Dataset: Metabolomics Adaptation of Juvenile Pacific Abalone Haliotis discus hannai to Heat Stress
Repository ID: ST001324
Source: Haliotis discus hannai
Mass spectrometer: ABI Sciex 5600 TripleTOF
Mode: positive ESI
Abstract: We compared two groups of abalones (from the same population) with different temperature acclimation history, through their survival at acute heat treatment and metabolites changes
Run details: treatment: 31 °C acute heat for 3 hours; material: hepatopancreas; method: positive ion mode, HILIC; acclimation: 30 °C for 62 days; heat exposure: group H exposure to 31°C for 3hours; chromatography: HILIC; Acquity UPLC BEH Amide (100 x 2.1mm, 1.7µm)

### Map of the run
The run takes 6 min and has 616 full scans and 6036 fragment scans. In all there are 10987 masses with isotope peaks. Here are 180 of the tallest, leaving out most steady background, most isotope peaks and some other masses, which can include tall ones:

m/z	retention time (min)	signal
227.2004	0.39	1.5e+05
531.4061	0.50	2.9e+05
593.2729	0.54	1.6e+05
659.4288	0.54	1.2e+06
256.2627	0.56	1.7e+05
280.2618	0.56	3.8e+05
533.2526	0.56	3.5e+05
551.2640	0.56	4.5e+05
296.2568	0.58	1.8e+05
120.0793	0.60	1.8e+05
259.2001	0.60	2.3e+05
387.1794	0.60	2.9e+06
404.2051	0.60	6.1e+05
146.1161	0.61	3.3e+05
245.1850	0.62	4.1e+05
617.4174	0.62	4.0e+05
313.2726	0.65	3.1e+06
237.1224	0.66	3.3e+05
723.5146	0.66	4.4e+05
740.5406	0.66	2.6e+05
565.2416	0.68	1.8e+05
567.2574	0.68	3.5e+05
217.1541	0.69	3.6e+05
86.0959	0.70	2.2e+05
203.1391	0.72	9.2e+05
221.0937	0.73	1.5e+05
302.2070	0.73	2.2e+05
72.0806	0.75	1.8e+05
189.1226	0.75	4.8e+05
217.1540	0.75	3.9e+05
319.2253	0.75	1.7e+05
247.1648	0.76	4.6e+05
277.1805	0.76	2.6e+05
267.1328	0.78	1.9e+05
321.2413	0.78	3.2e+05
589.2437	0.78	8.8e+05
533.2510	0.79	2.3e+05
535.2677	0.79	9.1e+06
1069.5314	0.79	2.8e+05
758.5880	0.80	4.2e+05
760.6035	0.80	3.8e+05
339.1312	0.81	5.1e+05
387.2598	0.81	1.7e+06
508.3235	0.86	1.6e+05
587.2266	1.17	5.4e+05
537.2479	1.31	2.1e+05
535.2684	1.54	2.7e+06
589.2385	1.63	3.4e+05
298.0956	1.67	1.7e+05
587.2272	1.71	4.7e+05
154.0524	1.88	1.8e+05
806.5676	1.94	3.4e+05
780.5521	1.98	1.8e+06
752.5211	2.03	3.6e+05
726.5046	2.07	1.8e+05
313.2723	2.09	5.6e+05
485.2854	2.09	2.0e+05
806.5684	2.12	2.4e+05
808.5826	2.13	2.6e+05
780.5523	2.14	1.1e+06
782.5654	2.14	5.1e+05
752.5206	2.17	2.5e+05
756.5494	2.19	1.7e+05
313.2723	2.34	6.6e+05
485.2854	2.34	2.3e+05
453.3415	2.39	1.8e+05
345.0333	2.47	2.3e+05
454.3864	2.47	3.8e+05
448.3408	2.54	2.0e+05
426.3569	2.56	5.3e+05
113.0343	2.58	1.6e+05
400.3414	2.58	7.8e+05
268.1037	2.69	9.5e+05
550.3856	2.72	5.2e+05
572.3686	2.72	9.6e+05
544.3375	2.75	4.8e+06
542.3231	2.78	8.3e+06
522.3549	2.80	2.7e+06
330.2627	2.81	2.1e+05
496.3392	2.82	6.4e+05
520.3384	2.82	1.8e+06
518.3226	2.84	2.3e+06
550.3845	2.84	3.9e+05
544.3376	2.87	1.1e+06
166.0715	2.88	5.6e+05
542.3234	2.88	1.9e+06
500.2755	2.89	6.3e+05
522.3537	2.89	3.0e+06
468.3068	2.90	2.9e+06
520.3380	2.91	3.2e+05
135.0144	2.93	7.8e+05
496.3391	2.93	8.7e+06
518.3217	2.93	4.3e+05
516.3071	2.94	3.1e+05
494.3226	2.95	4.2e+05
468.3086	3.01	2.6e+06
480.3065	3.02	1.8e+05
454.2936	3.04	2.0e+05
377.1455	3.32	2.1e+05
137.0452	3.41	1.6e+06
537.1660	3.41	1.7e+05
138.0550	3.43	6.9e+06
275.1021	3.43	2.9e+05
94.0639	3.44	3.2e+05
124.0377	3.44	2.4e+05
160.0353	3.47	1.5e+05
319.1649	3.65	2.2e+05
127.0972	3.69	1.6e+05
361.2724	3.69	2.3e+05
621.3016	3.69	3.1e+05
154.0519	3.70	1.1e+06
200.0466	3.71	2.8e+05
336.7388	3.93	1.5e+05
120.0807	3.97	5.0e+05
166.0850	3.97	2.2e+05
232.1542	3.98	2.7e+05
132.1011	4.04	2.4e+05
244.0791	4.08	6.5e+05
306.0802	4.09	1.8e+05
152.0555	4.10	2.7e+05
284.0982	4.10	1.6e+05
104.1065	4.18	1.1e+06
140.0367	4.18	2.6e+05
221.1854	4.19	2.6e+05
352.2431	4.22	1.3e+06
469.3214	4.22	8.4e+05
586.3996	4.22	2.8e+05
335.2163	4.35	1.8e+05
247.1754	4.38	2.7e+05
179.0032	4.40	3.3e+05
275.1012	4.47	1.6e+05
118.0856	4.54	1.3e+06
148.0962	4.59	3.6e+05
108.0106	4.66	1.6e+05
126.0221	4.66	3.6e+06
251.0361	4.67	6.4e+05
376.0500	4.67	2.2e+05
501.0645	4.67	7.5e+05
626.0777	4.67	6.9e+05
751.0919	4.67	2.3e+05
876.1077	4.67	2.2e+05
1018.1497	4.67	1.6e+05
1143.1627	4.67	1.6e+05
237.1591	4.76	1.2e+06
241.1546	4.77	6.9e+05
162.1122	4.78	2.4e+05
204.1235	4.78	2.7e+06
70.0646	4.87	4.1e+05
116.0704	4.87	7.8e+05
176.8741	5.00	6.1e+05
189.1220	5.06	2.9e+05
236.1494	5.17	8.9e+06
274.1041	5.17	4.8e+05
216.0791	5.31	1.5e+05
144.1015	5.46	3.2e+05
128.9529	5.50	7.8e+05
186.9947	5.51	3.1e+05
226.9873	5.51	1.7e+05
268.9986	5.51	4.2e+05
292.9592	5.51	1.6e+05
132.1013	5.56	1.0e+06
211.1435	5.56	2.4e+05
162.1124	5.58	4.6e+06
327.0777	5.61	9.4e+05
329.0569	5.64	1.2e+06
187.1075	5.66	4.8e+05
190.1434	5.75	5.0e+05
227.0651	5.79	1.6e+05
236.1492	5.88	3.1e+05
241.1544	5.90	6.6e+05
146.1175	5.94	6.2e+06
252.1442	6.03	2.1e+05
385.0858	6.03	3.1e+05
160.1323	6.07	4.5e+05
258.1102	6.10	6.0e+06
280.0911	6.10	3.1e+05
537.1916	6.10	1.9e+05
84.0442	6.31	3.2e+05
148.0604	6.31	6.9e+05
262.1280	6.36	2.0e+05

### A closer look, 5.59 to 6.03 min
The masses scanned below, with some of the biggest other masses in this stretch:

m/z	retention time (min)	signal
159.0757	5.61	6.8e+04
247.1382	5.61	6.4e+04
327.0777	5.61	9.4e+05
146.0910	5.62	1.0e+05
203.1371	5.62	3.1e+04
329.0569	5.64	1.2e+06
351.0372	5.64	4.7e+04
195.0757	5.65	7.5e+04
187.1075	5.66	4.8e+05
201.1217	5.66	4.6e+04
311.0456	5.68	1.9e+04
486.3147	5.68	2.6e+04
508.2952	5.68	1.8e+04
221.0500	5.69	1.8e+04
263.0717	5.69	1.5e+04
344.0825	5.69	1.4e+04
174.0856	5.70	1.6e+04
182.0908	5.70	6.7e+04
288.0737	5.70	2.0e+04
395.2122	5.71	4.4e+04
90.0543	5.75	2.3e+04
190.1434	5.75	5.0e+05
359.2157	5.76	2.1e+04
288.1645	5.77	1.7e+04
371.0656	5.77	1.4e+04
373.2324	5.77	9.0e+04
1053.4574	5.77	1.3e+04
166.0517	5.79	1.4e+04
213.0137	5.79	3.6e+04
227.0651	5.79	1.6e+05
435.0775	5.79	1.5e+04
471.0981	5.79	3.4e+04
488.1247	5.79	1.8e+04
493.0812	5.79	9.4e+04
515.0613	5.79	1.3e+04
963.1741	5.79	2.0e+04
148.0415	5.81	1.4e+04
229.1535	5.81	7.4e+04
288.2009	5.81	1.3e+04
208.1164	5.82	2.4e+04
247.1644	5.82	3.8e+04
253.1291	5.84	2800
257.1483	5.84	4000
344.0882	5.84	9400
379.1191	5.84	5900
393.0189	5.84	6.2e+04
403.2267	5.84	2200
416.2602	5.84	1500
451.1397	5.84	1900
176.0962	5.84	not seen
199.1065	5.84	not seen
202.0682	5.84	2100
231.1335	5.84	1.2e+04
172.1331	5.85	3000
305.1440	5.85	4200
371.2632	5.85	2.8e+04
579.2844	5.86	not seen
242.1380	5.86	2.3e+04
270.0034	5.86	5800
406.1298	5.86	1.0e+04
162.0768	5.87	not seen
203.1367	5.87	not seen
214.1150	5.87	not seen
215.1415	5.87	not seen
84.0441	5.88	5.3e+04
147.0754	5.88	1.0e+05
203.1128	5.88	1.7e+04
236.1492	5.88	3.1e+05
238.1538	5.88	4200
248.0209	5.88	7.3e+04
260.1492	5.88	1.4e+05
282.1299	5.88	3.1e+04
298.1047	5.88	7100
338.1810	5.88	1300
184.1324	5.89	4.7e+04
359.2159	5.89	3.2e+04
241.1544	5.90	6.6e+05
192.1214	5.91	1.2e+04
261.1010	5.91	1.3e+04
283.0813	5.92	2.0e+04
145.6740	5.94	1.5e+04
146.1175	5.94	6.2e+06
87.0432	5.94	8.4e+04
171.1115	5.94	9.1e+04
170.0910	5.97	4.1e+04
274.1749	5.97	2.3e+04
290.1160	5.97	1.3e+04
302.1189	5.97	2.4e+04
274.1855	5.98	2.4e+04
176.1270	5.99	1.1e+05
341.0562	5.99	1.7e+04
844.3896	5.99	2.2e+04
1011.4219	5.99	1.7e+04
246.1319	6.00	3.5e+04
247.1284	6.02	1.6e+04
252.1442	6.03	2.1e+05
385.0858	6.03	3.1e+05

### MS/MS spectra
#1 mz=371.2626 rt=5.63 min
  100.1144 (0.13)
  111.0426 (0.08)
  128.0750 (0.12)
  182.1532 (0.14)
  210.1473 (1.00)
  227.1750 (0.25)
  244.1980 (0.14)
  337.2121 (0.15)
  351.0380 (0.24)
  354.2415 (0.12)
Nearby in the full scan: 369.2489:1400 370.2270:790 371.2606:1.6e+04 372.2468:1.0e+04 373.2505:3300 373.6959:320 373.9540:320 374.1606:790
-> Tentatively N'-[6-[(6-amino-6-oxohexanoyl)amino]hexyl]hexanediamide, NC(=O)CCCCC(=O)NCCCCCCNC(=O)CCCCC(N)=O or a related isomer (C18H34N4O4, [M+H]+). (p = 0.53).
Peaks:
- 100.1144 C6H14N+
- 210.1473 C7H20N3O4+
- 227.1750 C12H23N2O2+
- 354.2415 C18H32N3O4+ loss of NH3
Ranked candidates for C18H34N4O4 [M+H]+:
- 44% N'-[6-[(6-amino-6-oxohexanoyl)amino]hexyl]hexanediamide, NC(=O)CCCCC(=O)NCCCCCCNC(=O)CCCCC(N)=O
- 56% other

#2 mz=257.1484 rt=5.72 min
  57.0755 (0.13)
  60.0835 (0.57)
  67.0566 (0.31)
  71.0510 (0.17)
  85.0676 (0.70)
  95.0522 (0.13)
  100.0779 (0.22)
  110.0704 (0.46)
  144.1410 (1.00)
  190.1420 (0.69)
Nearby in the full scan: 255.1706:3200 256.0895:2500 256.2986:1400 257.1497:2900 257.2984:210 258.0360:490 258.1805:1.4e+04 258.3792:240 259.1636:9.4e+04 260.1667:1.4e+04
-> Small ions: 144.1410 C8H18NO+, 100.0779 C5H10NO+, 71.0510 C4H7O+. No confident formula. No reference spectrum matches.

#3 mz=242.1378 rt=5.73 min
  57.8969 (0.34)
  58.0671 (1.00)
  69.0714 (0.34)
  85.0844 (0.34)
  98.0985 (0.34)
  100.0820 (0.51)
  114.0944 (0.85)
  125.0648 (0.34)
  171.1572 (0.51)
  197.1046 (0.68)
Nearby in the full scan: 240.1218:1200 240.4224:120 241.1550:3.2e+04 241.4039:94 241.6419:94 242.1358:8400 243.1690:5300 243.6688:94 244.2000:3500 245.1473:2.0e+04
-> The ion is C12H20NO4+. This ion alone may not settle the call.

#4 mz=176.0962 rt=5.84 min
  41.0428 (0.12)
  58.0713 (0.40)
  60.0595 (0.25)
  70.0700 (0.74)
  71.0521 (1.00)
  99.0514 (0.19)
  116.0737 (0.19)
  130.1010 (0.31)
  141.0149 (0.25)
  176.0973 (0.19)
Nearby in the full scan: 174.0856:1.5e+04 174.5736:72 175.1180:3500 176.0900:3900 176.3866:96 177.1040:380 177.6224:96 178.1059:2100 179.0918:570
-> No confident formula. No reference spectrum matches.

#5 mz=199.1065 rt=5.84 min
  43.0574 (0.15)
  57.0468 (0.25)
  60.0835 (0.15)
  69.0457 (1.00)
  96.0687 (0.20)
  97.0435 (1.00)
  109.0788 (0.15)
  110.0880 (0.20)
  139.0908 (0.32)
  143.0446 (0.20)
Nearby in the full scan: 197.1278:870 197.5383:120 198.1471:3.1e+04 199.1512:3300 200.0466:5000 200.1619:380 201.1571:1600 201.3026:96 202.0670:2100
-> Mass differences fit C4H8 to 143.0446. No confident formula. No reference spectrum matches.

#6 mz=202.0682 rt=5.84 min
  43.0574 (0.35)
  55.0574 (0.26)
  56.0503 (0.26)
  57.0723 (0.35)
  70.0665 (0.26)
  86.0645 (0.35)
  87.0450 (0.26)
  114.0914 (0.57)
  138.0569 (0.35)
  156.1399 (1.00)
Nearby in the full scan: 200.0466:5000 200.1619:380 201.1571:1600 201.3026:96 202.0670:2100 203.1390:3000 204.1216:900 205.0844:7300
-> Small ions: 87.0450 C4H7O2+, 70.0665 C4H8N+, 56.0503 C3H6N+. Commonly read as 70.0665 (proline immonium), though other structures fit. No confident formula. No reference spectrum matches.

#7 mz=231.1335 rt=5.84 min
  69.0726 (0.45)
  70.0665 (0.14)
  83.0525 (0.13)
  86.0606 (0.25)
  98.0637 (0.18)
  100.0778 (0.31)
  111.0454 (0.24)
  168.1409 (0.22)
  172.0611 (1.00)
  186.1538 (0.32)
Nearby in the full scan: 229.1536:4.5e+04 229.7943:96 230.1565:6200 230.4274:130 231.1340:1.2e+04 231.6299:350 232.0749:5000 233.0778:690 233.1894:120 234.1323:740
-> Best ion formula, uncertain: C10H19N2O4+. (p = 0.65).
Peaks:
- 70.0665 C4H8N+
- 86.0606 C4H8NO+
- 100.0778 C5H10NO+
- 111.0454 C6H7O2+
- 172.0611 C7H10NO4+ loss of C3H9N

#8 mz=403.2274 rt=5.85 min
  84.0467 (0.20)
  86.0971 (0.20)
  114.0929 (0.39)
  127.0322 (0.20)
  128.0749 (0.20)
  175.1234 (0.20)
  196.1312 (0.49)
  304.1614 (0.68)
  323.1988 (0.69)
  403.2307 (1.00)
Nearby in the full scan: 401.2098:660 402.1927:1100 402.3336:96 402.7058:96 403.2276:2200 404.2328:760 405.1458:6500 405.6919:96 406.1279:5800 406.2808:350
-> Small ions: 86.0971 C5H12N+. Commonly read as 86.0971 (leucine or isoleucine immonium), though other structures fit. No confident formula. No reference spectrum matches.

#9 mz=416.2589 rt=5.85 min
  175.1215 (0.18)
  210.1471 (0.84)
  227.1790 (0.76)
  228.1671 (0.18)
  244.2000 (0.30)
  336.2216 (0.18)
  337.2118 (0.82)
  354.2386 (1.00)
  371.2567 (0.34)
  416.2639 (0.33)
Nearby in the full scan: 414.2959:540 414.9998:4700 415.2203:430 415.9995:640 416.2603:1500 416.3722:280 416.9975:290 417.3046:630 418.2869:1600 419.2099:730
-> No confident formula. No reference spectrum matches.

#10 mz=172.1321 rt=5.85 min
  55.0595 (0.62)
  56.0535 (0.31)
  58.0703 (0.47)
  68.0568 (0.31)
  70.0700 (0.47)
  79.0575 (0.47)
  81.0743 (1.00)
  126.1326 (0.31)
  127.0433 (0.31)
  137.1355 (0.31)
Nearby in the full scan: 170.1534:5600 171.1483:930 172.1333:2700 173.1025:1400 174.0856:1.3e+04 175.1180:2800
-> Best ion formula, uncertain: C9H18NO2+. Some main peaks are unassigned, so the spectrum may be mixed.

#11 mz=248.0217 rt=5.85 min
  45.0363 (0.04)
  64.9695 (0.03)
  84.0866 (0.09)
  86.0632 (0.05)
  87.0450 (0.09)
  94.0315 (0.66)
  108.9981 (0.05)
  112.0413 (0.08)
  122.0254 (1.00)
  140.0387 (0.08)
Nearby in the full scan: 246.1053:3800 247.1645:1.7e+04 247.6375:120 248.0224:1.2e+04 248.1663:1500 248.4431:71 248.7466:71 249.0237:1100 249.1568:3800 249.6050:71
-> Ion C8H10NO6S+, likely [M+H]+ of C8H9NO6S; structure open. (p = 0.97). Likely class: Pyridines and derivatives.
Peaks:
- 87.0450 C4H7O2+
- 112.0413 C5H6NO2+
- 122.0254 C6H4NO2+
Ranked candidates for C8H9NO6S [M+H]+:
- 11% O=C(OCCS(=O)(=O)O)c1cccnc1O (in silico)
- 4% O=C(O)c1cccnc1OCCS(=O)(=O)O (in silico)
- 85% other

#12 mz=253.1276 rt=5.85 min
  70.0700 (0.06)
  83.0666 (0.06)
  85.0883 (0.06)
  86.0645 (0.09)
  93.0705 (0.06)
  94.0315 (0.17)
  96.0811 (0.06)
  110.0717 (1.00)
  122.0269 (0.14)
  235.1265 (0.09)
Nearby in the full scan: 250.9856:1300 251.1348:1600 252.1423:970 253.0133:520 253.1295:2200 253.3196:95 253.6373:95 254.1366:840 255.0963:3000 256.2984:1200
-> Best ion formula, uncertain: C11H17N4O3+. (p = 0.57). Likely class: Carboxylic acids and derivatives.
Peaks:
- 93.0705 C7H9+
- 96.0811 C6H10N+
- 110.0717 C5H8N3+
Ranked candidates for C11H16N4O3 [M+H]+:
- 19% Histidylproline, NC(Cc1c[nH]cn1)C(=O)N1CCCC1C(=O)O
- 81% other

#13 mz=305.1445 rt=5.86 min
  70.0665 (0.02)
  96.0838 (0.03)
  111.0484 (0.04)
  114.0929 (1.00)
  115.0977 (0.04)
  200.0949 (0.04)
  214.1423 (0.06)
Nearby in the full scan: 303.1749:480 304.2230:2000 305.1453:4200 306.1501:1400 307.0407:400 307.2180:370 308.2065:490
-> No confident formula. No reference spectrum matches.

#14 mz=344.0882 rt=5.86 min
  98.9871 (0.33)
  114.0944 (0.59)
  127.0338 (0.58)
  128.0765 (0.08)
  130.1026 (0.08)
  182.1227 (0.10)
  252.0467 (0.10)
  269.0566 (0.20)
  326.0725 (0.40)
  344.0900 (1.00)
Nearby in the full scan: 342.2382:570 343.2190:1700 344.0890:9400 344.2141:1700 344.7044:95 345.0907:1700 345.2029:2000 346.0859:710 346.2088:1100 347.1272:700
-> No confident formula. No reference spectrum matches.

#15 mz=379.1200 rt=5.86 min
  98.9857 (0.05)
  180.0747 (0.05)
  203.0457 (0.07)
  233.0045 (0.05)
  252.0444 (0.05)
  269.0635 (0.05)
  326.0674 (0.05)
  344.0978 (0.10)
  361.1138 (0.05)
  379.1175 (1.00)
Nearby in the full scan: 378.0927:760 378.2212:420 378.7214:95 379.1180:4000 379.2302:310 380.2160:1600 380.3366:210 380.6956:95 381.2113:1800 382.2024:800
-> Mass differences fit H2O to 361.1138. No confident formula. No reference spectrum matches.

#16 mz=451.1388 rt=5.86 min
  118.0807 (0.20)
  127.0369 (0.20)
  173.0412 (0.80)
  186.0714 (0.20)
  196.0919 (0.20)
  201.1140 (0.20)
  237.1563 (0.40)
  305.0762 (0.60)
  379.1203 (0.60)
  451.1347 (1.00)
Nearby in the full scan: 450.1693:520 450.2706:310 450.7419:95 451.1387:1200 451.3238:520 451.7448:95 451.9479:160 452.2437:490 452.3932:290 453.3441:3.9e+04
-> Mass differences fit C12H20O10 to 127.0369. No confident formula. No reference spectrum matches.

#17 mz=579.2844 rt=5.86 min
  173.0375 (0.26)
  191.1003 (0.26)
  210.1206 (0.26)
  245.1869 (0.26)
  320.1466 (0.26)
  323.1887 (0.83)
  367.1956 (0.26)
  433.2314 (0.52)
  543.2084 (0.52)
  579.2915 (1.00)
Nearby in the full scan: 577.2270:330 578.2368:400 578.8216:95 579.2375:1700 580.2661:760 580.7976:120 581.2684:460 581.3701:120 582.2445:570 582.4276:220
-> Mass differences fit C6H10O4 to 433.2314. No confident formula. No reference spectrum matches.

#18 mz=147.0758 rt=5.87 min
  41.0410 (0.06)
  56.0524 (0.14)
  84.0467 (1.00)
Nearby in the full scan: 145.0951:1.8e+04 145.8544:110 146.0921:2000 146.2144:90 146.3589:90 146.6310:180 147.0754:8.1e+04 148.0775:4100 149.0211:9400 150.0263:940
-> Best ion formula, uncertain: C5H11N2O3+. This spectrum alone may not be enough to confirm it. Some main peaks are unassigned, so the spectrum may be mixed.

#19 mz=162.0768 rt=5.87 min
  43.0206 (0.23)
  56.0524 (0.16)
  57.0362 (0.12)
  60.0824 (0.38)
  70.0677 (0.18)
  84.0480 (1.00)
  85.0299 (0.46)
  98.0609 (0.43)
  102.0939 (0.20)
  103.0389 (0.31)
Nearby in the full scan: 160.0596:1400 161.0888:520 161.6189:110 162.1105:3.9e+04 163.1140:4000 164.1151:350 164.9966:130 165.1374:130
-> Mass differences fit CH2O2 + H2O to 98.0609. Small ions: 103.0389 C4H7O3+, 85.0299 C4H5O2+, 60.0824 C3H10N+. Commonly read as 85.0299 (the acylcarnitine marker), though other structures fit. No confident formula. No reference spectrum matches.

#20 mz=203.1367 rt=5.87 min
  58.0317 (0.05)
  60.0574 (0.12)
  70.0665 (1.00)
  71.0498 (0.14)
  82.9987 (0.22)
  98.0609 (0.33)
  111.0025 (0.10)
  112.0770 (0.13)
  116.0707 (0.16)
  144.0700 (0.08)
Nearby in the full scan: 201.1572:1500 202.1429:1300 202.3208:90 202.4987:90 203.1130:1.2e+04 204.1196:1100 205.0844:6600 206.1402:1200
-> Formula candidates: C9H19N2O3+ 0.11. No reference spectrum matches. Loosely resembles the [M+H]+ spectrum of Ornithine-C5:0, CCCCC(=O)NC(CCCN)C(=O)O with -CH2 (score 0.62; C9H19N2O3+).

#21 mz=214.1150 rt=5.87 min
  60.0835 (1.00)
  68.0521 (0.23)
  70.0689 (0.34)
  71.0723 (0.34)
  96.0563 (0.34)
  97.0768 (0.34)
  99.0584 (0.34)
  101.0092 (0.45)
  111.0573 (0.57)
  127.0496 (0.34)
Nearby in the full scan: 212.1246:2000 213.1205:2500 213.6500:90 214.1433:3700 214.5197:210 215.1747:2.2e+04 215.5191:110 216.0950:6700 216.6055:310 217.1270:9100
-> No confident formula. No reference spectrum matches.

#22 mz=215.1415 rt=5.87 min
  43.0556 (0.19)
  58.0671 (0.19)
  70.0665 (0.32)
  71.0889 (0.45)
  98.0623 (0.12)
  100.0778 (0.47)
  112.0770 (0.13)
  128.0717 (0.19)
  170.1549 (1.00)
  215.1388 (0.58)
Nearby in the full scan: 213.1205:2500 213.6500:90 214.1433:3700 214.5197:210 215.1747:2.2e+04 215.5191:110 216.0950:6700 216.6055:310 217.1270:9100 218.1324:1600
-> Small ions: 100.0778 C5H10NO+, 98.0623 C5H8NO+, 70.0665 C4H8N+, 58.0671 C3H8N+, 43.0556 C3H7+. Commonly read as 70.0665 (proline immonium), though other structures fit. No confident formula. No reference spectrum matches.

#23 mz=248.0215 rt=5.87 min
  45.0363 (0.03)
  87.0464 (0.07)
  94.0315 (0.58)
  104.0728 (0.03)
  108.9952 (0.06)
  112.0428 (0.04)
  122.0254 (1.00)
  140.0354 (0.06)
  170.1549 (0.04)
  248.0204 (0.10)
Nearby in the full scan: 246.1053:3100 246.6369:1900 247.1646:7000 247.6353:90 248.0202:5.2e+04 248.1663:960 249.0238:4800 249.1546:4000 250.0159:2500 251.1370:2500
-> The ion is C8H10NO6S+. (p = 0.98). Likely class: Pyridines and derivatives.
Peaks:
- 108.9952 C2H5O3S+
- 122.0254 C6H4NO2+
- 140.0354 C6H6NO3+

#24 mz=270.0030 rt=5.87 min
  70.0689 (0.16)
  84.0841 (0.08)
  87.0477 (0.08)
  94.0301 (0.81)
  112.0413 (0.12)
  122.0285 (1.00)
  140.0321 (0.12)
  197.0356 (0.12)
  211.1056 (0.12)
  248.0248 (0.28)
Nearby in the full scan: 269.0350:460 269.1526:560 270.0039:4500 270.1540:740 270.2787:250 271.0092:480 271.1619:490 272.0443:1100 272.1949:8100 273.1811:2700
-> Appears at about the same time as scan 11, and together they fit one molecule, C8H9NO6S, as [M+H]+ there and [M+Na]+ here. That would make the ion C8H9NNaO6S+.

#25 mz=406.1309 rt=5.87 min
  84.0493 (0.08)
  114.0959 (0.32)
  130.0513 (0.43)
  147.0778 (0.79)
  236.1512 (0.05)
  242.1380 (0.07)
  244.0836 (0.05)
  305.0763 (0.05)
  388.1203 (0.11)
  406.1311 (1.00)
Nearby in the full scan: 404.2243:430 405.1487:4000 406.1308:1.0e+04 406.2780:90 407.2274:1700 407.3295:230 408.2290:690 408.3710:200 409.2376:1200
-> Best ion formula, uncertain: C14H25NNaO11+. This spectrum alone may not be enough to confirm it. (p = 0.56).
Peaks:
- 130.0513 C5H8NO3+
- 147.0778 C8H12NaO+
- 236.1512 C10H22NO5+
- 242.1380 C10H21NNaO4+
- 244.0836 C10H14NO6+
- 406.1311 precursor

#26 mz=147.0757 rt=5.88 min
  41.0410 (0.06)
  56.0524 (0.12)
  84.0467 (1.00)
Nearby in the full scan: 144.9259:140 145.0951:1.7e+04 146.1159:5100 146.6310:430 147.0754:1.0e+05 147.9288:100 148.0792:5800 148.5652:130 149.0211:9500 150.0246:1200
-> Best ion formula, uncertain: C5H11N2O3+. This spectrum alone may not be enough to confirm it. Some main peaks are unassigned, so the spectrum may be mixed.

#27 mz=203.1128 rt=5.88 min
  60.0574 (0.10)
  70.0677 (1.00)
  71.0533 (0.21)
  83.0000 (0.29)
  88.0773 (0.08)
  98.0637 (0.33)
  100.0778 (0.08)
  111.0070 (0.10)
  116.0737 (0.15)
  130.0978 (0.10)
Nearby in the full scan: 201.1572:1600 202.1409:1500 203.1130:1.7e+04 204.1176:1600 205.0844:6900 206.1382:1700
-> No confident formula. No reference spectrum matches.

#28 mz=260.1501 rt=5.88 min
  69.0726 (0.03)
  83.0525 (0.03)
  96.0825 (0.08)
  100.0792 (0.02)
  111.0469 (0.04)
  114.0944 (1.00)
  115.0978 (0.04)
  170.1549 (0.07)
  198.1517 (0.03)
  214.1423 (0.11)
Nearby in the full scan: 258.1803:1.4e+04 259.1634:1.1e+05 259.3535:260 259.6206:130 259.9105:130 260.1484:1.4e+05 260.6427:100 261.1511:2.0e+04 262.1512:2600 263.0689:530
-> Mass differences fit C6H10O4 to 114.0944. Small ions: 96.0825 C6H10N+. No confident formula. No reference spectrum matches.

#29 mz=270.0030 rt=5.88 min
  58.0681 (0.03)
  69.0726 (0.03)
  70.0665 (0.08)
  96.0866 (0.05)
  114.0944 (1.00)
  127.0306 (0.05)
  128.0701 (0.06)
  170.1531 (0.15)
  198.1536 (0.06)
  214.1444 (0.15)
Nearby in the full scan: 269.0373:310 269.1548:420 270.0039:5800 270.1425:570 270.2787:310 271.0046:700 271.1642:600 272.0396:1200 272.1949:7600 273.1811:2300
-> Comes out with scan 11, and the two masses fit one molecule, C8H9NO6S, as [M+H]+ there and [M+Na]+ here. So this ion is probably C8H9NNaO6S+.

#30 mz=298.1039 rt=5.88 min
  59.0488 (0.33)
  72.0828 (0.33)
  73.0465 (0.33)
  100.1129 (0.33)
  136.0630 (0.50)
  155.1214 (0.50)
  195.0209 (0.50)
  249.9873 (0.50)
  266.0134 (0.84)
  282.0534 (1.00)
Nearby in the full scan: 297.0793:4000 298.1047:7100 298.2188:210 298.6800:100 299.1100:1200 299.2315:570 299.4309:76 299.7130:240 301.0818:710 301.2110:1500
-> Small ions: 100.1129 C6H14N+, 72.0828 C4H10N+, 59.0488 C3H7O+. No confident formula. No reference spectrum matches.

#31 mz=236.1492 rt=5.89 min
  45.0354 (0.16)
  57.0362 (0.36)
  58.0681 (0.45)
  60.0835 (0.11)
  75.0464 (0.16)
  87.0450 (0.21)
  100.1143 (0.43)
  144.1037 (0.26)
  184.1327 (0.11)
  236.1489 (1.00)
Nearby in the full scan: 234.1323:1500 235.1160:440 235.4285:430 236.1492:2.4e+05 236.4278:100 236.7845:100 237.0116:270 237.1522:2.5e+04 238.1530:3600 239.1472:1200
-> Best ion formula, uncertain: C10H22NO5+. This spectrum alone may not be enough to confirm it.

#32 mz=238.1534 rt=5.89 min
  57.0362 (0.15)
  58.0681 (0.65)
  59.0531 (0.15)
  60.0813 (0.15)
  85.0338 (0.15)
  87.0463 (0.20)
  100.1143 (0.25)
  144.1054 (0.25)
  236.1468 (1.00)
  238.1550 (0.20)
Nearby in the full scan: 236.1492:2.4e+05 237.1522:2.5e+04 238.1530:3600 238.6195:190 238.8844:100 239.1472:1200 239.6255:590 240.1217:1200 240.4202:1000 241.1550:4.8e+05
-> Small ions: 100.1143 C6H14N+, 60.0813 C3H10N+. No confident formula. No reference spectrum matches.

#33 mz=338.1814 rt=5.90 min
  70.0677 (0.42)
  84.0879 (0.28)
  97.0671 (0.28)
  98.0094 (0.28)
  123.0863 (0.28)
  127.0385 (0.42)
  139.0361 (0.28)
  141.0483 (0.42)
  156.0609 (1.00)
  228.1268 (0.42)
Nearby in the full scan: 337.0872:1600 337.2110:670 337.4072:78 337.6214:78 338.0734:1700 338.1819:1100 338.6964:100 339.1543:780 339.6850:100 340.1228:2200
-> Small ions: 97.0671 C6H9O+. No confident formula. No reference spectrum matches. The spectrum may be mixed.

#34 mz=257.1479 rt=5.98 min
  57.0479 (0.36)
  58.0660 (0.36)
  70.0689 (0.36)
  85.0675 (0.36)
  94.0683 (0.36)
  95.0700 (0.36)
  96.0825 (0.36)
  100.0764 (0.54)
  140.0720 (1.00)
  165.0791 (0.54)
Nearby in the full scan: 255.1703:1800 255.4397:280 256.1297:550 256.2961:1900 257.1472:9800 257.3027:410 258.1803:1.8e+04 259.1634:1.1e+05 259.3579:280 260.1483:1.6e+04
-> Small ions: 58.0660 C3H8N+. No confident formula. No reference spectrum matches.

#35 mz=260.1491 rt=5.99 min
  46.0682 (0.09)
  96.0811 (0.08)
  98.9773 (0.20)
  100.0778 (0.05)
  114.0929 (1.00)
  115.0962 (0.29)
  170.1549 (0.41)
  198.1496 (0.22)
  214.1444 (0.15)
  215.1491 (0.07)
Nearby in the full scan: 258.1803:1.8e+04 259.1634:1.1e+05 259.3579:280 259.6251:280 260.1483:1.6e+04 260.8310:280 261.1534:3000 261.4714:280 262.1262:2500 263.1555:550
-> Best ion formula, uncertain: C12H22NO5+. (p = 0.51).
Peaks:
- 96.0811 C6H10N+
- 100.0778 C5H10NO+
- 114.0929 C6H12NO+
- 170.1549 C10H20NO+ loss of C2H2O4
- 198.1496 C11H20NO2+ loss of CH2O3
- 214.1444 C11H20NO3+ loss of CH2O2

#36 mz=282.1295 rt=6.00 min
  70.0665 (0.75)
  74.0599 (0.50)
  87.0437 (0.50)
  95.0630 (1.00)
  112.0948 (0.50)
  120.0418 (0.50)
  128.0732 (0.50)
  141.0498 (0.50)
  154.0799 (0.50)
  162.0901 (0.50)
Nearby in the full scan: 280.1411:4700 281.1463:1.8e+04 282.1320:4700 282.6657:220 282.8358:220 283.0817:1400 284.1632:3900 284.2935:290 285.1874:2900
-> Appears at about the same time as scan 35, and together they fit one molecule, C12H21NO5, as [M+H]+ there and [M+Na]+ here. Without that clue: Small ions: 128.0732 C6H10NO2+, 87.0437 C4H7O2+, 74.0599 C3H8NO+, 70.0665 C4H8N+. Commonly read as 70.0665 (proline immonium), though other structures fit. No confident formula. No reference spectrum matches.

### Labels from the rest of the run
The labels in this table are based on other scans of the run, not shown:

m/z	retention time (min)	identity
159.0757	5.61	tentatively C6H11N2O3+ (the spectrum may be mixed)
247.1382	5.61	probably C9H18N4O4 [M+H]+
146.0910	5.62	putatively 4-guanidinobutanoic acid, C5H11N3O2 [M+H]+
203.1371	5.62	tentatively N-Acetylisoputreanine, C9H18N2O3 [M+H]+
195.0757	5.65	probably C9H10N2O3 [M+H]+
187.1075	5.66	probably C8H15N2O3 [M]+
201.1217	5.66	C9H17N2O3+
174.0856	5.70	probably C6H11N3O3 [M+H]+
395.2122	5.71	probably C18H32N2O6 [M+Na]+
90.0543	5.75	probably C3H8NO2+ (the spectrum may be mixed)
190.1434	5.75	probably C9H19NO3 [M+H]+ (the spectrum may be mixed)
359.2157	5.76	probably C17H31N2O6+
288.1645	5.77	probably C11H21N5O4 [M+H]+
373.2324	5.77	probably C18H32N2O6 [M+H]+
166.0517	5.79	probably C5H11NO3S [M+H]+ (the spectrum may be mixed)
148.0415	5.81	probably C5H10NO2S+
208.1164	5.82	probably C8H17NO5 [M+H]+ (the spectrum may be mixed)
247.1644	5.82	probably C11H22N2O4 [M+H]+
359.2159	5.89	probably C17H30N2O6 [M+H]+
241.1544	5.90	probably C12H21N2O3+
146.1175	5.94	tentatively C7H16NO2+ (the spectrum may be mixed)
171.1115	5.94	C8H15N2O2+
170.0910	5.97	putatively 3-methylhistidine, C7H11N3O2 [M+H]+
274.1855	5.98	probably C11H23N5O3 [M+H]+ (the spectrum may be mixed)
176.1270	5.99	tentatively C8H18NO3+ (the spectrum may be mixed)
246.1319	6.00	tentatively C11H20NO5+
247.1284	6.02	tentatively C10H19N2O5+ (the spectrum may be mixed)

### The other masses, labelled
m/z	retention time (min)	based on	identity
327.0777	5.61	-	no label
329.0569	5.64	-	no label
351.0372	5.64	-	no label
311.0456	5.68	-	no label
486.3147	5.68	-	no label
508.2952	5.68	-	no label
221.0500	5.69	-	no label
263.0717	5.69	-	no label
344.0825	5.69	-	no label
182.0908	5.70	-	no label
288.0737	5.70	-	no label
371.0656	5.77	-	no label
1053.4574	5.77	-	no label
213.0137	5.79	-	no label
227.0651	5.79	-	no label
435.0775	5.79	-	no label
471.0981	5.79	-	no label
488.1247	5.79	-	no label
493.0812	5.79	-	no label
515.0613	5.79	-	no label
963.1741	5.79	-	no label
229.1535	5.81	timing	probably [M+H-H2O]+ of the molecule that gives 247.1644 (C11H22N2O4)
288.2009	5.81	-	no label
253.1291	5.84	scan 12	tentatively C11H17N4O3+
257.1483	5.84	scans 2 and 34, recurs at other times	no label (perhaps background, or a peak's tail)
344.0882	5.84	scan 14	no label
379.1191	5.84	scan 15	no label
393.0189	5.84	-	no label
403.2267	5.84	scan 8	no label
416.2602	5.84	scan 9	no label
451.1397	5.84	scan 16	no label
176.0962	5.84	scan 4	no label
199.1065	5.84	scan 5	no label
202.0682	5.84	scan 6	no label
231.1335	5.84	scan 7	tentatively C10H19N2O4+
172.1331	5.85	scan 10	tentatively C9H18NO2+ (the spectrum may be mixed)
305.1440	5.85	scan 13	no label
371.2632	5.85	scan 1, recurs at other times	tentatively N'-[6-[(6-amino-6-oxohexanoyl)amino]hexyl]hexanediamide or an isomer, C18H34N4O4 [M+H]+, usually a lab contaminant (perhaps background, or a peak's tail)
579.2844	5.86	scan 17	no label
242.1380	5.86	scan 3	probably C12H20NO4+
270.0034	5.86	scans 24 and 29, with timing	probably [M+Na]+ of the molecule that gives 248.0209 (C8H9NO6S)
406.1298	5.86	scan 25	tentatively C14H25NNaO11+
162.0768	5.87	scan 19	no label
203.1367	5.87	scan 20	no label
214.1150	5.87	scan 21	no label
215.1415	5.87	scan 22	no label
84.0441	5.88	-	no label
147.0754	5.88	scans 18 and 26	tentatively C5H11N2O3+ (the spectrum may be mixed)
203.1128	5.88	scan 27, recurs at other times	no label (perhaps background, or a peak's tail)
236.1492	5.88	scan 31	tentatively C10H22NO5+
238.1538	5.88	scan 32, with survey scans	probably an isotope peak of 236.1492
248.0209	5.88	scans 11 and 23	probably C8H9NO6S [M+H]+
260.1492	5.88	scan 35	tentatively C12H22NO5+, which with 282.1299 and 298.1047 fits [M+H]+ of C12H21NO5
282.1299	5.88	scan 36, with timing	probably [M+Na]+ of the molecule that gives 260.1492 (tentatively C12H21NO5)
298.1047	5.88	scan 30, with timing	probably [M+K]+ of the molecule that gives 260.1492 (tentatively C12H21NO5)
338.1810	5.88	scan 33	no label
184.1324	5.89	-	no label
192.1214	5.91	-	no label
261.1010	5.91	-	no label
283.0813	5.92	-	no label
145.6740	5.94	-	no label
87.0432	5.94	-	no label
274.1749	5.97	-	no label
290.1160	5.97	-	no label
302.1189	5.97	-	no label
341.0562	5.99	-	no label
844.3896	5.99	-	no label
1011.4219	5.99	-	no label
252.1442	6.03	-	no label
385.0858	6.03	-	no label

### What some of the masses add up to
- At 5.82 min, 2 masses probably come from one molecule, C11H22N2O4: 247.1644 [M+H]+ and 229.1535 [M+H-H2O]+.
- At 5.88 min, 2 masses probably come from one molecule, C8H9NO6S: 248.0209 [M+H]+ and 270.0034 [M+Na]+.
- At 5.88 min, 3 masses probably come from one molecule, C12H21NO5: 260.1492 [M+H]+, 282.1299 [M+Na]+ and 298.1047 [M+K]+.